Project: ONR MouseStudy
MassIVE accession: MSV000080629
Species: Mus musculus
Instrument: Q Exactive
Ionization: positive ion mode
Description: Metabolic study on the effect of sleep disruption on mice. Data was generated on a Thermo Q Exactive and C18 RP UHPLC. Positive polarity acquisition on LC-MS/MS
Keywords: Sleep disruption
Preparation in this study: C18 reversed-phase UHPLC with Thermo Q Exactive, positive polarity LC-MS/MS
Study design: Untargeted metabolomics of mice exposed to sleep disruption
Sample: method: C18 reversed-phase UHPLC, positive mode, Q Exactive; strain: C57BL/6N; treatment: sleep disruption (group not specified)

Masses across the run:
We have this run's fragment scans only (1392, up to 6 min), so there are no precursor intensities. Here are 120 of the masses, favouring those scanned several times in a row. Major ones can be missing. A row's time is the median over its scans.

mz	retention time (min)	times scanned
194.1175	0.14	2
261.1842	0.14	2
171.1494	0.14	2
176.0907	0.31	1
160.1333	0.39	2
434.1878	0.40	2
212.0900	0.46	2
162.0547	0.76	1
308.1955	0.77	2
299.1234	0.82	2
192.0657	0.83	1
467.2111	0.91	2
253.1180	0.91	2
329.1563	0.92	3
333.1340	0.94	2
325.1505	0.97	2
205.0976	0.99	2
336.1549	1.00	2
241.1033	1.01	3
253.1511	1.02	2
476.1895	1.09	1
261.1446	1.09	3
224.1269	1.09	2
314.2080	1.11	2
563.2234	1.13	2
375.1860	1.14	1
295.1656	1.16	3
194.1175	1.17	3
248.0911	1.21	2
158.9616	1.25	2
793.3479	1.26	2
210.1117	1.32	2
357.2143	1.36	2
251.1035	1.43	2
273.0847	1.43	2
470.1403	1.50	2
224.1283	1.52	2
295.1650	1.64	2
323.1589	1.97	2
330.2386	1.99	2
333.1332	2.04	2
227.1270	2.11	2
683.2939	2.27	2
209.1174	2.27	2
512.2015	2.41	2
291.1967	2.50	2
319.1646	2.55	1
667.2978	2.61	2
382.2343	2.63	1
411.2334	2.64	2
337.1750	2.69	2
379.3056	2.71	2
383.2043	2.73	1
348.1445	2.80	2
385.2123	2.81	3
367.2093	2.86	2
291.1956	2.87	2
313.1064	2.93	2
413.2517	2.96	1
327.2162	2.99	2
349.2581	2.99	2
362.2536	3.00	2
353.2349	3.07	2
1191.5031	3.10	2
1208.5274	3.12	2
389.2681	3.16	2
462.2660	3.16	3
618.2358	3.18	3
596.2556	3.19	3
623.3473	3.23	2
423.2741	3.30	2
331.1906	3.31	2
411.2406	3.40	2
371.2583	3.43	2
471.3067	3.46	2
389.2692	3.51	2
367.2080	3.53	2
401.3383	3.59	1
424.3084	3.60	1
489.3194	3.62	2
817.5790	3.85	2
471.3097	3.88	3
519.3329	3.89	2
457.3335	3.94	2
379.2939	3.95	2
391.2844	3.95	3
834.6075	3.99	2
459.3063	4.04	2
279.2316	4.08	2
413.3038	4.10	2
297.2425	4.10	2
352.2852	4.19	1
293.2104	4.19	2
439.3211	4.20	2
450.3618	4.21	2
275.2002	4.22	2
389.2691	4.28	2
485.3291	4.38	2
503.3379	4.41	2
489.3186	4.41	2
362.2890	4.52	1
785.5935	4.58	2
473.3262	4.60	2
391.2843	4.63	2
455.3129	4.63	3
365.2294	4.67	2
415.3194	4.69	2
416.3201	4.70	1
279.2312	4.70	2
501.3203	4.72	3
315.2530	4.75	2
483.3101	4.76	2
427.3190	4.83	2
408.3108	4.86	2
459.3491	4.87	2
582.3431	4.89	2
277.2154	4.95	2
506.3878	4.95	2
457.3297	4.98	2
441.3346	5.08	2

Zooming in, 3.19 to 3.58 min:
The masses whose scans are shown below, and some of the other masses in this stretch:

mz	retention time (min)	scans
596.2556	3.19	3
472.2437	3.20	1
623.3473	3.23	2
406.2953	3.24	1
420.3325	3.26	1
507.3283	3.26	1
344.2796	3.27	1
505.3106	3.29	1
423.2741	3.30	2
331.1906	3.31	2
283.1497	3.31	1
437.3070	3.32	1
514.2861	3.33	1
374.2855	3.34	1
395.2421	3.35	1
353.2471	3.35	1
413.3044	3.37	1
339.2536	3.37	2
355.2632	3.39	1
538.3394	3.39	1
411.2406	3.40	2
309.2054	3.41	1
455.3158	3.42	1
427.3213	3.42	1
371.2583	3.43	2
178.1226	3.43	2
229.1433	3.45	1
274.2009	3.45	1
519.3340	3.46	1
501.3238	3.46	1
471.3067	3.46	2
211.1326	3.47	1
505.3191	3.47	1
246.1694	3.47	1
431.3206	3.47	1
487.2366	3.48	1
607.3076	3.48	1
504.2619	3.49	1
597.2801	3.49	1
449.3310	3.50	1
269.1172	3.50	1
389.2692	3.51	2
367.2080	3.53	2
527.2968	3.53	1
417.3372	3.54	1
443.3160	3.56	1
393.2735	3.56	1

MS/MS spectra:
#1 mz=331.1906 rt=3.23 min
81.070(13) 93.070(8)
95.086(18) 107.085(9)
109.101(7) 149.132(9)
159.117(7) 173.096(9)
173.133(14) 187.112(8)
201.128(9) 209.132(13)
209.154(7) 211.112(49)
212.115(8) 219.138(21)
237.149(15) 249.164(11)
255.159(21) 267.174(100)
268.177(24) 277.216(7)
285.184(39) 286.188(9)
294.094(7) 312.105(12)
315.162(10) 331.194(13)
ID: Composition C20H27O4+; not identified further.
Fragment ions: m/z 331.194 C20H27O4+ precursor; m/z 285.184 C19H25O2+ (loss of CH2O2); m/z 267.174 C19H23O+ (loss of CH2O2 + H2O); m/z 255.159 C14H23O4+ (loss of C6H4); m/z 249.164 C19H21+; m/z 237.149 C14H21O3+ (loss of C6H6O); m/z 219.138 C14H19O2+ (loss of C6H8O2); m/z 211.112 C15H15O+ (loss of C5H12O3); m/z 209.154 C13H21O2+ (loss of C7H6O2); m/z 209.132 C16H17+ (loss of C4H10O4); m/z 201.128 C14H17O+ (loss of C6H10O3); m/z 187.112 C13H15O+ (loss of C7H12O3); m/z 173.133 C13H17+ (loss of C7H10O4); m/z 173.096 C12H13O+ (loss of C8H14O3); m/z 159.117 C12H15+ (loss of C8H12O4); m/z 149.132 C11H17+ (loss of C9H10O4); m/z 109.101 C8H13+; m/z 107.085 C8H11+; m/z 95.086 C7H11+; m/z 93.070 C7H9+; m/z 81.070 C6H9+

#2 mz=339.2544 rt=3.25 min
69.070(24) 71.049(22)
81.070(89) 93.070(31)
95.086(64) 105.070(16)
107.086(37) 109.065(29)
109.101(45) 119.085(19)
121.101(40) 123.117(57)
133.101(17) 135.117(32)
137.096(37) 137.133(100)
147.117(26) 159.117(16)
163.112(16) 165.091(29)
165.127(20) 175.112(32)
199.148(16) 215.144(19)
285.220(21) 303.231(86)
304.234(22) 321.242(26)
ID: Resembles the [M+H]+ spectrum of Androstane-3,17-diol (CC12CCC3C(CCC4CC(O)CCC43C)C1CCC2O, m/z 293.2475); the precursor differs by +CH2O2. 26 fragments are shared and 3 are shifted. Likely C20H34O4, observed as [M+H]+. The scaffold is a hypothesis.
Fragment ions: m/z 321.242 C20H33O3+ (loss of H2O); m/z 303.231 C20H31O2+ (loss of 2 H2O); m/z 165.091 C10H13O2+ (loss of C10H22O2); m/z 159.117 C12H15+; m/z 137.133 C10H17+; m/z 137.096 C9H13O+; m/z 135.117 C10H15+; m/z 123.117 C9H15+; m/z 119.085 C9H11+; m/z 109.101 C8H13+; m/z 107.086 C8H11+; m/z 105.070 C8H9+; m/z 95.086 C7H11+; m/z 93.070 C7H9+; m/z 81.070 C6H9+; m/z 71.049 C4H7O+; m/z 69.070 C5H9+

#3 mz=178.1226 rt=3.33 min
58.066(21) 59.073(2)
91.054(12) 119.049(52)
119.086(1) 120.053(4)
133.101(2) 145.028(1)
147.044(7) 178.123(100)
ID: Composition C11H16NO+; not identified further. Class: Benzene and substituted derivatives.
Fragment ions: m/z 178.123 C11H16NO+ precursor; m/z 119.049 C8H7O+ (loss of C3H9N); m/z 91.054 C7H7+ (loss of C4H9NO); m/z 58.066 C3H8N+ (loss of C8H8O)
Structure candidates for C11H16NO [M]+, most likely first: (3-formylphenyl)methyl-trimethylazanium, C[N+](C)(C)Cc1cccc(C=O)c1: 34%; (2-formylphenyl)methyl-trimethylazanium, C[N+](C)(C)Cc1ccccc1C=O: 27%; trimethyl(phenacyl)azanium, C[N+](C)(C)CC(=O)c1ccccc1: 16%; (4-formylphenyl)methyl-trimethylazanium, C[N+](C)(C)Cc1ccc(C=O)cc1: 4%; none of these: 19%

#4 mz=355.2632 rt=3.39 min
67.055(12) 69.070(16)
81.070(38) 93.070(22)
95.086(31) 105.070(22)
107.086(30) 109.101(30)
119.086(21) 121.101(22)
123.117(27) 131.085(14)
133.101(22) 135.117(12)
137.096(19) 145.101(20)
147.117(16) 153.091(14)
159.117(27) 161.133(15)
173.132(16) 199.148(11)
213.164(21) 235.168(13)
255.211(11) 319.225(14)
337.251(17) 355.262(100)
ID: Ion formula probably C24H35O2+.
Fragment ions: m/z 355.262 C24H35O2+ precursor; m/z 337.251 C24H33O+ (loss of H2O); m/z 255.211 C19H27+ (loss of C5H8O2); m/z 235.168 C15H23O2+ (loss of C9H12); m/z 213.164 C16H21+ (loss of C8H14O2); m/z 199.148 C15H19+ (loss of C9H16O2); m/z 173.132 C13H17+ (loss of C11H18O2); m/z 161.133 C12H17+ (loss of C12H18O2); m/z 159.117 C12H15+ (loss of C12H20O2); m/z 153.091 C9H13O2+; m/z 137.096 C9H13O+; m/z 135.117 C10H15+; m/z 131.085 C10H11+; m/z 123.117 C9H15+; m/z 119.086 C9H11+; m/z 109.101 C8H13+; m/z 107.086 C8H11+; m/z 105.070 C8H9+; m/z 95.086 C7H11+; m/z 93.070 C7H9+; m/z 81.070 C6H9+; m/z 69.070 C5H9+; m/z 67.055 C5H7+

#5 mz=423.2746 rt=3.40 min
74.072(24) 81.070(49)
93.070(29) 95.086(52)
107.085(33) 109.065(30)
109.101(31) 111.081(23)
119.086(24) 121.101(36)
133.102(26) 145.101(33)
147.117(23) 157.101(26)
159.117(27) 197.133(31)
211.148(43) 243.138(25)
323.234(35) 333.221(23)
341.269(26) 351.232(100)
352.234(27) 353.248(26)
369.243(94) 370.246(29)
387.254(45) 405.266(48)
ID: Composition C24H39O6+; not identified further.
Fragment ions: m/z 405.266 C24H37O5+ (loss of H2O); m/z 387.254 C24H35O4+ (loss of 2 H2O); m/z 369.243 C24H33O3+ (loss of 3 H2O); m/z 351.232 C24H31O2+; m/z 341.269 C20H37O4+ (loss of C4H2O2); m/z 333.221 C24H29O+; m/z 211.148 C16H19+; m/z 197.133 C15H17+; m/z 159.117 C12H15+; m/z 157.101 C12H13+; m/z 119.086 C9H11+; m/z 111.081 C7H11O+; m/z 109.101 C8H13+; m/z 109.065 C7H9O+; m/z 107.085 C8H11+; m/z 95.086 C7H11+; m/z 93.070 C7H9+; m/z 81.070 C6H9+

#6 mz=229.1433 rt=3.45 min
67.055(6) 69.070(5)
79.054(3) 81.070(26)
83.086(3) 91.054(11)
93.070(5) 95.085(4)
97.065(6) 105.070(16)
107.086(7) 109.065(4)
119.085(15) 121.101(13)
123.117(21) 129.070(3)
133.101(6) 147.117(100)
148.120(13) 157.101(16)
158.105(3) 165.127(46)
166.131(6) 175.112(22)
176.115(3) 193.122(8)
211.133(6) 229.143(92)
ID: Tentative: FA 12:2;O2 (C12H20O4, [M+H]+).
Fragment ions: m/z 229.143 C12H21O4+ precursor; m/z 193.122 C12H17O2+ (loss of 2 H2O); m/z 175.112 C12H15O+ (loss of 3 H2O); m/z 165.127 C11H17O+ (loss of CH2O2 + H2O); m/z 157.101 C12H13+; m/z 129.070 C10H9+; m/z 123.117 C9H15+ (loss of C3H6O4); m/z 119.085 C9H11+; m/z 109.065 C7H9O+ (loss of C5H12O3); m/z 107.086 C8H11+ (loss of C4H10O4); m/z 105.070 C8H9+; m/z 97.065 C6H9O+ (loss of C6H12O3); m/z 95.085 C7H11+ (loss of C5H10O4); m/z 93.070 C7H9+ (loss of C5H12O4); m/z 91.054 C7H7+; m/z 83.086 C6H11+ (loss of C6H10O4); m/z 81.070 C6H9+ (loss of C6H12O4); m/z 79.054 C6H7+ (loss of C6H14O4); m/z 69.070 C5H9+ (loss of C7H12O4); m/z 67.055 C5H7+ (loss of C7H14O4)

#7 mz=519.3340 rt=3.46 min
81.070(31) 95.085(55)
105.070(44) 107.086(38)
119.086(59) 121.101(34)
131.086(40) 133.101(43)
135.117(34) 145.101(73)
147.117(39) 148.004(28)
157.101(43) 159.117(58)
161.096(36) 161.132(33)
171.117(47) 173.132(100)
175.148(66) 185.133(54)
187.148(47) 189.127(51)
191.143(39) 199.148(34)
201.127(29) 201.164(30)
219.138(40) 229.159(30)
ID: C30H47O7+; most likely C30H46O7 as [M+H]+. No structure assigned.
Fragment ions: m/z 229.159 C16H21O+; m/z 219.138 C14H19O2+; m/z 201.164 C15H21+; m/z 201.127 C14H17O+; m/z 199.148 C15H19+; m/z 191.143 C13H19O+; m/z 189.127 C13H17O+; m/z 187.148 C14H19+; m/z 185.133 C14H17+; m/z 175.148 C13H19+; m/z 173.132 C13H17+; m/z 171.117 C13H15+; m/z 161.132 C12H17+; m/z 161.096 C11H13O+; m/z 159.117 C12H15+; m/z 157.101 C12H13+; m/z 135.117 C10H15+; m/z 131.086 C10H11+; m/z 119.086 C9H11+; m/z 107.086 C8H11+; m/z 105.070 C8H9+; m/z 95.085 C7H11+; m/z 81.070 C6H9+

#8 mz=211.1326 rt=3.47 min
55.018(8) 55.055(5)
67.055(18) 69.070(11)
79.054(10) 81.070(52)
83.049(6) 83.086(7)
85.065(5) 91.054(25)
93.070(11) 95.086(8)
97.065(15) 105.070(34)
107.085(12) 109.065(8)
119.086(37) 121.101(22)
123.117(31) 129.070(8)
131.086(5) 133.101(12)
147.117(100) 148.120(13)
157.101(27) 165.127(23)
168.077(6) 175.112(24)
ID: Appears at about the same time as scan 6, and the two masses fit one molecule, C12H20O4, as [M+H]+ there and [M+H-H2O]+ here. A weak lead: FA 12:2;O2, C12H20O4, [M+H-H2O]+.
Fragment ions: m/z 175.112 C12H15O+ (loss of 2 H2O); m/z 165.127 C11H17O+ (loss of CH2O2); m/z 157.101 C12H13+ (loss of 3 H2O); m/z 131.086 C10H11+; m/z 129.070 C10H9+; m/z 123.117 C9H15+ (loss of C3H4O3); m/z 119.086 C9H11+ (loss of C3H8O3); m/z 109.065 C7H9O+ (loss of C5H10O2); m/z 107.085 C8H11+ (loss of C4H8O3); m/z 105.070 C8H9+ (loss of C4H10O3); m/z 97.065 C6H9O+ (loss of C6H10O2); m/z 95.086 C7H11+ (loss of C5H8O3); m/z 93.070 C7H9+ (loss of C5H10O3); m/z 91.054 C7H7+ (loss of C5H12O3); m/z 85.065 C5H9O+ (loss of C7H10O2); m/z 83.086 C6H11+ (loss of C6H8O3); m/z 83.049 C5H7O+ (loss of C7H12O2); m/z 81.070 C6H9+ (loss of C6H10O3); m/z 79.054 C6H7+ (loss of C6H12O3); m/z 69.070 C5H9+ (loss of C7H10O3); m/z 67.055 C5H7+ (loss of C7H12O3); m/z 55.055 C4H7+ (loss of C8H12O3); m/z 55.018 C3H3O+ (loss of C9H16O2)

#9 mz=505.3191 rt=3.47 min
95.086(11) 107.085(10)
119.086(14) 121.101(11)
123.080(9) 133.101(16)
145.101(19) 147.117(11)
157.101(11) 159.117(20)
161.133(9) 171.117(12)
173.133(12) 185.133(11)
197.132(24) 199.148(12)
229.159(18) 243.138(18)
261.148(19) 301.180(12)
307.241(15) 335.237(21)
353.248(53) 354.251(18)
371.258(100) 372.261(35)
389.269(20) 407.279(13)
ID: Ion formula probably C29H45O7+. A better scan would help confirm this.
Fragment ions: m/z 407.279 C24H39O5+ (loss of C5H6O2); m/z 389.269 C24H37O4+ (loss of C5H8O3); m/z 371.258 C24H35O3+ (loss of C5H10O4); m/z 353.248 C24H33O2+ (loss of C5H12O5); m/z 307.241 C23H31+ (loss of C6H14O7); m/z 301.180 C19H25O3+; m/z 261.148 C16H21O3+; m/z 243.138 C16H19O2+; m/z 229.159 C16H21O+; m/z 199.148 C15H19+; m/z 197.132 C15H17+; m/z 185.133 C14H17+; m/z 173.133 C13H17+; m/z 171.117 C13H15+; m/z 161.133 C12H17+; m/z 159.117 C12H15+; m/z 157.101 C12H13+; m/z 123.080 C8H11O+; m/z 119.086 C9H11+; m/z 107.085 C8H11+; m/z 95.086 C7H11+

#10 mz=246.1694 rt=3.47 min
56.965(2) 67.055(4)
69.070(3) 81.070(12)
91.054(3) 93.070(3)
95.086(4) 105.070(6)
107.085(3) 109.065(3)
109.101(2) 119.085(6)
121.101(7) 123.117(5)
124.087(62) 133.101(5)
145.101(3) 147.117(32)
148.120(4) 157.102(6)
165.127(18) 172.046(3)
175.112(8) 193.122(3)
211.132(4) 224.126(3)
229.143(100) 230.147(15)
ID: Elutes with scan 6, and the two masses fit one molecule, C12H20O4, as [M+H]+ there and [M+NH4]+ here. A weak lead: FA 12:2;O2, C12H20O4, [M+NH4]+.
Fragment ions: m/z 229.143 C12H21O4+ (loss of NH3); m/z 211.132 C12H19O3+ (loss of H2O + NH3); m/z 175.112 C12H15O+; m/z 165.127 C11H17O+; m/z 157.102 C12H13+; m/z 123.117 C9H15+ (loss of C3H9NO4); m/z 119.085 C9H11+; m/z 105.070 C8H9+; m/z 81.070 C6H9+ (loss of C6H15NO4)

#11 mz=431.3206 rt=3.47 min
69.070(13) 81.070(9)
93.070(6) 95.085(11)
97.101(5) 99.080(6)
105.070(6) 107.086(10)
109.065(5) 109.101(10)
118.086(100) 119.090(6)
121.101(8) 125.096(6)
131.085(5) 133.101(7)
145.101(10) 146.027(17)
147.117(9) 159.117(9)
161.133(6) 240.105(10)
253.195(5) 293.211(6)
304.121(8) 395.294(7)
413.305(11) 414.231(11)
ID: Low-mass fragments fit 161.133 C12H17+, 159.117 C12H15+, 131.085 C10H11+, 118.086 C5H12NO2+, 109.101 C8H13+, 107.086 C8H11+, 105.070 C8H9+, 97.101 C7H13+, 95.085 C7H11+, 93.070 C7H9+, 81.070 C6H9+, 69.070 C5H9+.

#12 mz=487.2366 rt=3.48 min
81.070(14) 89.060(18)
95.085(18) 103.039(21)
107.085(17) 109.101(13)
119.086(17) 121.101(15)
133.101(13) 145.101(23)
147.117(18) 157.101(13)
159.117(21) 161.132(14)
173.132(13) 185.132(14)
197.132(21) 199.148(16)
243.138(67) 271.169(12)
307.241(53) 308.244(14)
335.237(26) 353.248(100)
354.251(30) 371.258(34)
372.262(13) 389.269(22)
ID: C24H39O8S+; most likely C24H38O8S as [M+H]+. No structure assigned.
Fragment ions: m/z 389.269 C24H37O4+ (loss of H2O4S); m/z 307.241 C23H31+; m/z 271.169 C18H23O2+; m/z 243.138 C16H19O2+; m/z 199.148 C15H19+; m/z 197.132 C15H17+; m/z 185.132 C14H17+; m/z 173.132 C13H17+; m/z 161.132 C12H17+; m/z 159.117 C12H15+; m/z 157.101 C12H13+; m/z 119.086 C9H11+; m/z 109.101 C8H13+; m/z 107.085 C8H11+; m/z 103.039 C4H7O3+; m/z 95.085 C7H11+; m/z 89.060 C4H9O2+; m/z 81.070 C6H9+

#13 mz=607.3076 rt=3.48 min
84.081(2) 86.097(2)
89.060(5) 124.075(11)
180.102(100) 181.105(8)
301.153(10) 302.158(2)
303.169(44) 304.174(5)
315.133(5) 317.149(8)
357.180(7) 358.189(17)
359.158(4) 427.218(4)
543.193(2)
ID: C33H43N4O7+; most likely C33H42N4O7 as [M+H]+. No structure assigned.
Fragment ions: m/z 357.180 C20H25N2O4+; m/z 317.149 C17H21N2O4+; m/z 315.133 C17H19N2O4+; m/z 303.169 C17H23N2O3+; m/z 301.153 C17H21N2O3+; m/z 180.102 C10H14NO2+; m/z 124.075 C7H10NO+

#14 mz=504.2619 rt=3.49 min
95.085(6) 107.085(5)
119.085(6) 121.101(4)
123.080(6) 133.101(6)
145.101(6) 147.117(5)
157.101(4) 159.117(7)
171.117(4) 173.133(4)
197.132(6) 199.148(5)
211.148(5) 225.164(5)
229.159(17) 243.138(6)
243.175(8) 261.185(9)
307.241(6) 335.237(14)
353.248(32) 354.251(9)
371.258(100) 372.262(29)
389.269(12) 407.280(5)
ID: Elutes with scan 12, and together they fit one molecule, C24H38O8S, as [M+H]+ there and [M+NH4]+ here. So this ion is probably C24H42NO8S+.

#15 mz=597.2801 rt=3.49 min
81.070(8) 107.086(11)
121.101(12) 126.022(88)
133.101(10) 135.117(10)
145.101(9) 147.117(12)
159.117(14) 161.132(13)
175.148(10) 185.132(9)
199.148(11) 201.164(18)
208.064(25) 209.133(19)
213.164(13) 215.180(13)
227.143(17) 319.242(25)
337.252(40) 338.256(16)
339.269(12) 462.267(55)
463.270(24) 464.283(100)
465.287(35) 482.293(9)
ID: Low-mass fragments fit 161.132 C12H17+, 159.117 C12H15+, 135.117 C10H15+, 107.086 C8H11+, 81.070 C6H9+.

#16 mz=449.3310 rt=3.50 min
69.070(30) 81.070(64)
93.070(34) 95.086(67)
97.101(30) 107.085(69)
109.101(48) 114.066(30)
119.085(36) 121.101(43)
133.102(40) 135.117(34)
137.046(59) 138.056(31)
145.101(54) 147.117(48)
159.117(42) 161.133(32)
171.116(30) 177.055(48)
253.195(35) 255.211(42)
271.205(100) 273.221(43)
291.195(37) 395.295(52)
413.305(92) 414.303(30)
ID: Low-mass fragments fit 161.133 C12H17+, 159.117 C12H15+, 138.056 C7H8NO2+, 135.117 C10H15+, 119.085 C9H11+, 109.101 C8H13+, 107.085 C8H11+, 97.101 C7H13+, 95.086 C7H11+, 93.070 C7H9+, 81.070 C6H9+, 69.070 C5H9+.

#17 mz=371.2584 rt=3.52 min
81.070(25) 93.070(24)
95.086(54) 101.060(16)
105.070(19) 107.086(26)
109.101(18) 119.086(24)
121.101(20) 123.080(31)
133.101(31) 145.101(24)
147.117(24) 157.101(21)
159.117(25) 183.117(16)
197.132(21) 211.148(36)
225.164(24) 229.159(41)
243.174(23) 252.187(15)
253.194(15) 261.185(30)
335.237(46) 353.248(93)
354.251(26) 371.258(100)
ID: Composition C24H35O3+; not identified further.
Fragment ions: m/z 371.258 C24H35O3+ precursor; m/z 353.248 C24H33O2+ (loss of H2O); m/z 335.237 C24H31O+ (loss of 2 H2O); m/z 261.185 C17H25O2+ (loss of C7H10O); m/z 253.194 C19H25+ (loss of C5H10O3); m/z 252.187 C19H24+•; m/z 243.174 C17H23O+ (loss of C7H12O2); m/z 229.159 C16H21O+ (loss of C8H14O2); m/z 225.164 C17H21+ (loss of C7H14O3); m/z 211.148 C16H19+ (loss of C8H16O3); m/z 197.132 C15H17+ (loss of C9H18O3); m/z 183.117 C14H15+ (loss of C10H20O3); m/z 159.117 C12H15+; m/z 157.101 C12H13+; m/z 123.080 C8H11O+; m/z 119.086 C9H11+; m/z 109.101 C8H13+; m/z 107.086 C8H11+; m/z 105.070 C8H9+; m/z 101.060 C5H9O2+; m/z 95.086 C7H11+; m/z 93.070 C7H9+; m/z 81.070 C6H9+

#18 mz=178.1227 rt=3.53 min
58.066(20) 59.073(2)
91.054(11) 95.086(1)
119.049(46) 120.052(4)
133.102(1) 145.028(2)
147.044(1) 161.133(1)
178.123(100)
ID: Composition C11H16NO+; not identified further.
Fragment ions: m/z 178.123 C11H16NO+ precursor; m/z 119.049 C8H7O+ (loss of C3H9N); m/z 91.054 C7H7+ (loss of C4H9NO); m/z 58.066 C3H8N+ (loss of C8H8O)
Structure candidates for C11H16NO [M]+, most likely first: (3-formylphenyl)methyl-trimethylazanium, C[N+](C)(C)Cc1cccc(C=O)c1: 34%; (2-formylphenyl)methyl-trimethylazanium, C[N+](C)(C)Cc1ccccc1C=O: 27%; trimethyl(phenacyl)azanium, C[N+](C)(C)CC(=O)c1ccccc1: 16%; (4-formylphenyl)methyl-trimethylazanium, C[N+](C)(C)Cc1ccc(C=O)cc1: 4%; none of these: 19%

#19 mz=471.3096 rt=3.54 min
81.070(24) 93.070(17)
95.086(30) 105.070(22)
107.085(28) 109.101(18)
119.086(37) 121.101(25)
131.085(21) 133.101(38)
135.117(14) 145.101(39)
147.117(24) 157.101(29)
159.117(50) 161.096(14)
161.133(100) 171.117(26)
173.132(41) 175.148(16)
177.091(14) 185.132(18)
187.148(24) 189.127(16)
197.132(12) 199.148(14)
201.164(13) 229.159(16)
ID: C29H43O5+; most likely C29H42O5 as [M+H]+. No structure assigned.
Fragment ions: m/z 229.159 C16H21O+; m/z 201.164 C15H21+; m/z 199.148 C15H19+; m/z 197.132 C15H17+; m/z 189.127 C13H17O+; m/z 187.148 C14H19+; m/z 185.132 C14H17+; m/z 177.091 C11H13O2+; m/z 175.148 C13H19+; m/z 173.132 C13H17+; m/z 171.117 C13H15+; m/z 161.133 C12H17+; m/z 161.096 C11H13O+; m/z 159.117 C12H15+; m/z 157.101 C12H13+; m/z 135.117 C10H15+; m/z 131.085 C10H11+; m/z 119.086 C9H11+; m/z 109.101 C8H13+; m/z 107.085 C8H11+; m/z 105.070 C8H9+; m/z 95.086 C7H11+; m/z 93.070 C7H9+; m/z 81.070 C6H9+

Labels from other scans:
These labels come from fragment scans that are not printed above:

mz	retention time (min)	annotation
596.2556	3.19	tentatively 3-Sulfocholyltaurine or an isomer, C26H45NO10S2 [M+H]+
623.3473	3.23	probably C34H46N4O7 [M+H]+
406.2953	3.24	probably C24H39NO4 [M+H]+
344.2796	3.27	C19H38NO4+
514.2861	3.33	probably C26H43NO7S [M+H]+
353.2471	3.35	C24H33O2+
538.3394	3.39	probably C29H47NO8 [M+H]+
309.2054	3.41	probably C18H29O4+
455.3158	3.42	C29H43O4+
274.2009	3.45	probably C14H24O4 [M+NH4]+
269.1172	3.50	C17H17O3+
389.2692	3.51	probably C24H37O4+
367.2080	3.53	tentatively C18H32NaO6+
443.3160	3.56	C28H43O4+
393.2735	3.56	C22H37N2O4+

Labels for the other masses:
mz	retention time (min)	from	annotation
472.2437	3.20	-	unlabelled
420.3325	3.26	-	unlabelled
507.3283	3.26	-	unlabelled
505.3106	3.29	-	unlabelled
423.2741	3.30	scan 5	C24H39O6+
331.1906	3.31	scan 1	C20H27O4+
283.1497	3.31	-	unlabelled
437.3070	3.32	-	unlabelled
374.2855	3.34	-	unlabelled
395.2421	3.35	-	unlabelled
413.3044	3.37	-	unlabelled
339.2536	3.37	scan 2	probably C20H34O4 [M+H]+
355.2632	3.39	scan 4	tentatively C24H35O2+
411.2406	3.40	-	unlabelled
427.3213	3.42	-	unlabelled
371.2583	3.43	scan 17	C24H35O3+
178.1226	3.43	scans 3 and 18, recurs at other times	C11H16NO+ (perhaps background, or a peak's tail)
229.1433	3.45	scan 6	tentatively FA 12:2;O2 or an isomer, C12H20O4 [M+H]+
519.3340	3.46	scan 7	probably C30H46O7 [M+H]+
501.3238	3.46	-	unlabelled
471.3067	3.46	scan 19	probably C29H42O5 [M+H]+
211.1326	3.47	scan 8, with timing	probably [M+H-H2O]+ of the molecule that gives 229.1433 (tentatively FA 12:2;O2 or an isomer)
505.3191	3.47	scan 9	tentatively C29H45O7+
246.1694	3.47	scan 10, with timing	probably [M+NH4]+ of the molecule that gives 229.1433 (tentatively FA 12:2;O2 or an isomer)
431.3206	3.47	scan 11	unlabelled
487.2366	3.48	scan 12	probably C24H38O8S [M+H]+
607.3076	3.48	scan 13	probably C33H42N4O7 [M+H]+
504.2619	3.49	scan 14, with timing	probably [M+NH4]+ of the molecule that gives 487.2366 (C24H38O8S)
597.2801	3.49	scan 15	unlabelled
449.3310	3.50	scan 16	unlabelled
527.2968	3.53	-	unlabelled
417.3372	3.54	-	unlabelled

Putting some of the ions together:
- At 3.45 min, 3 masses probably come from one molecule, tentatively FA 12:2;O2 or an isomer (C12H20O4): 229.1433 [M+H]+, 246.1694 [M+NH4]+ and 211.1326 [M+H-H2O]+.
- At 3.48 min, 2 masses probably come from one molecule, C24H38O8S: 487.2366 [M+H]+ and 504.2619 [M+NH4]+.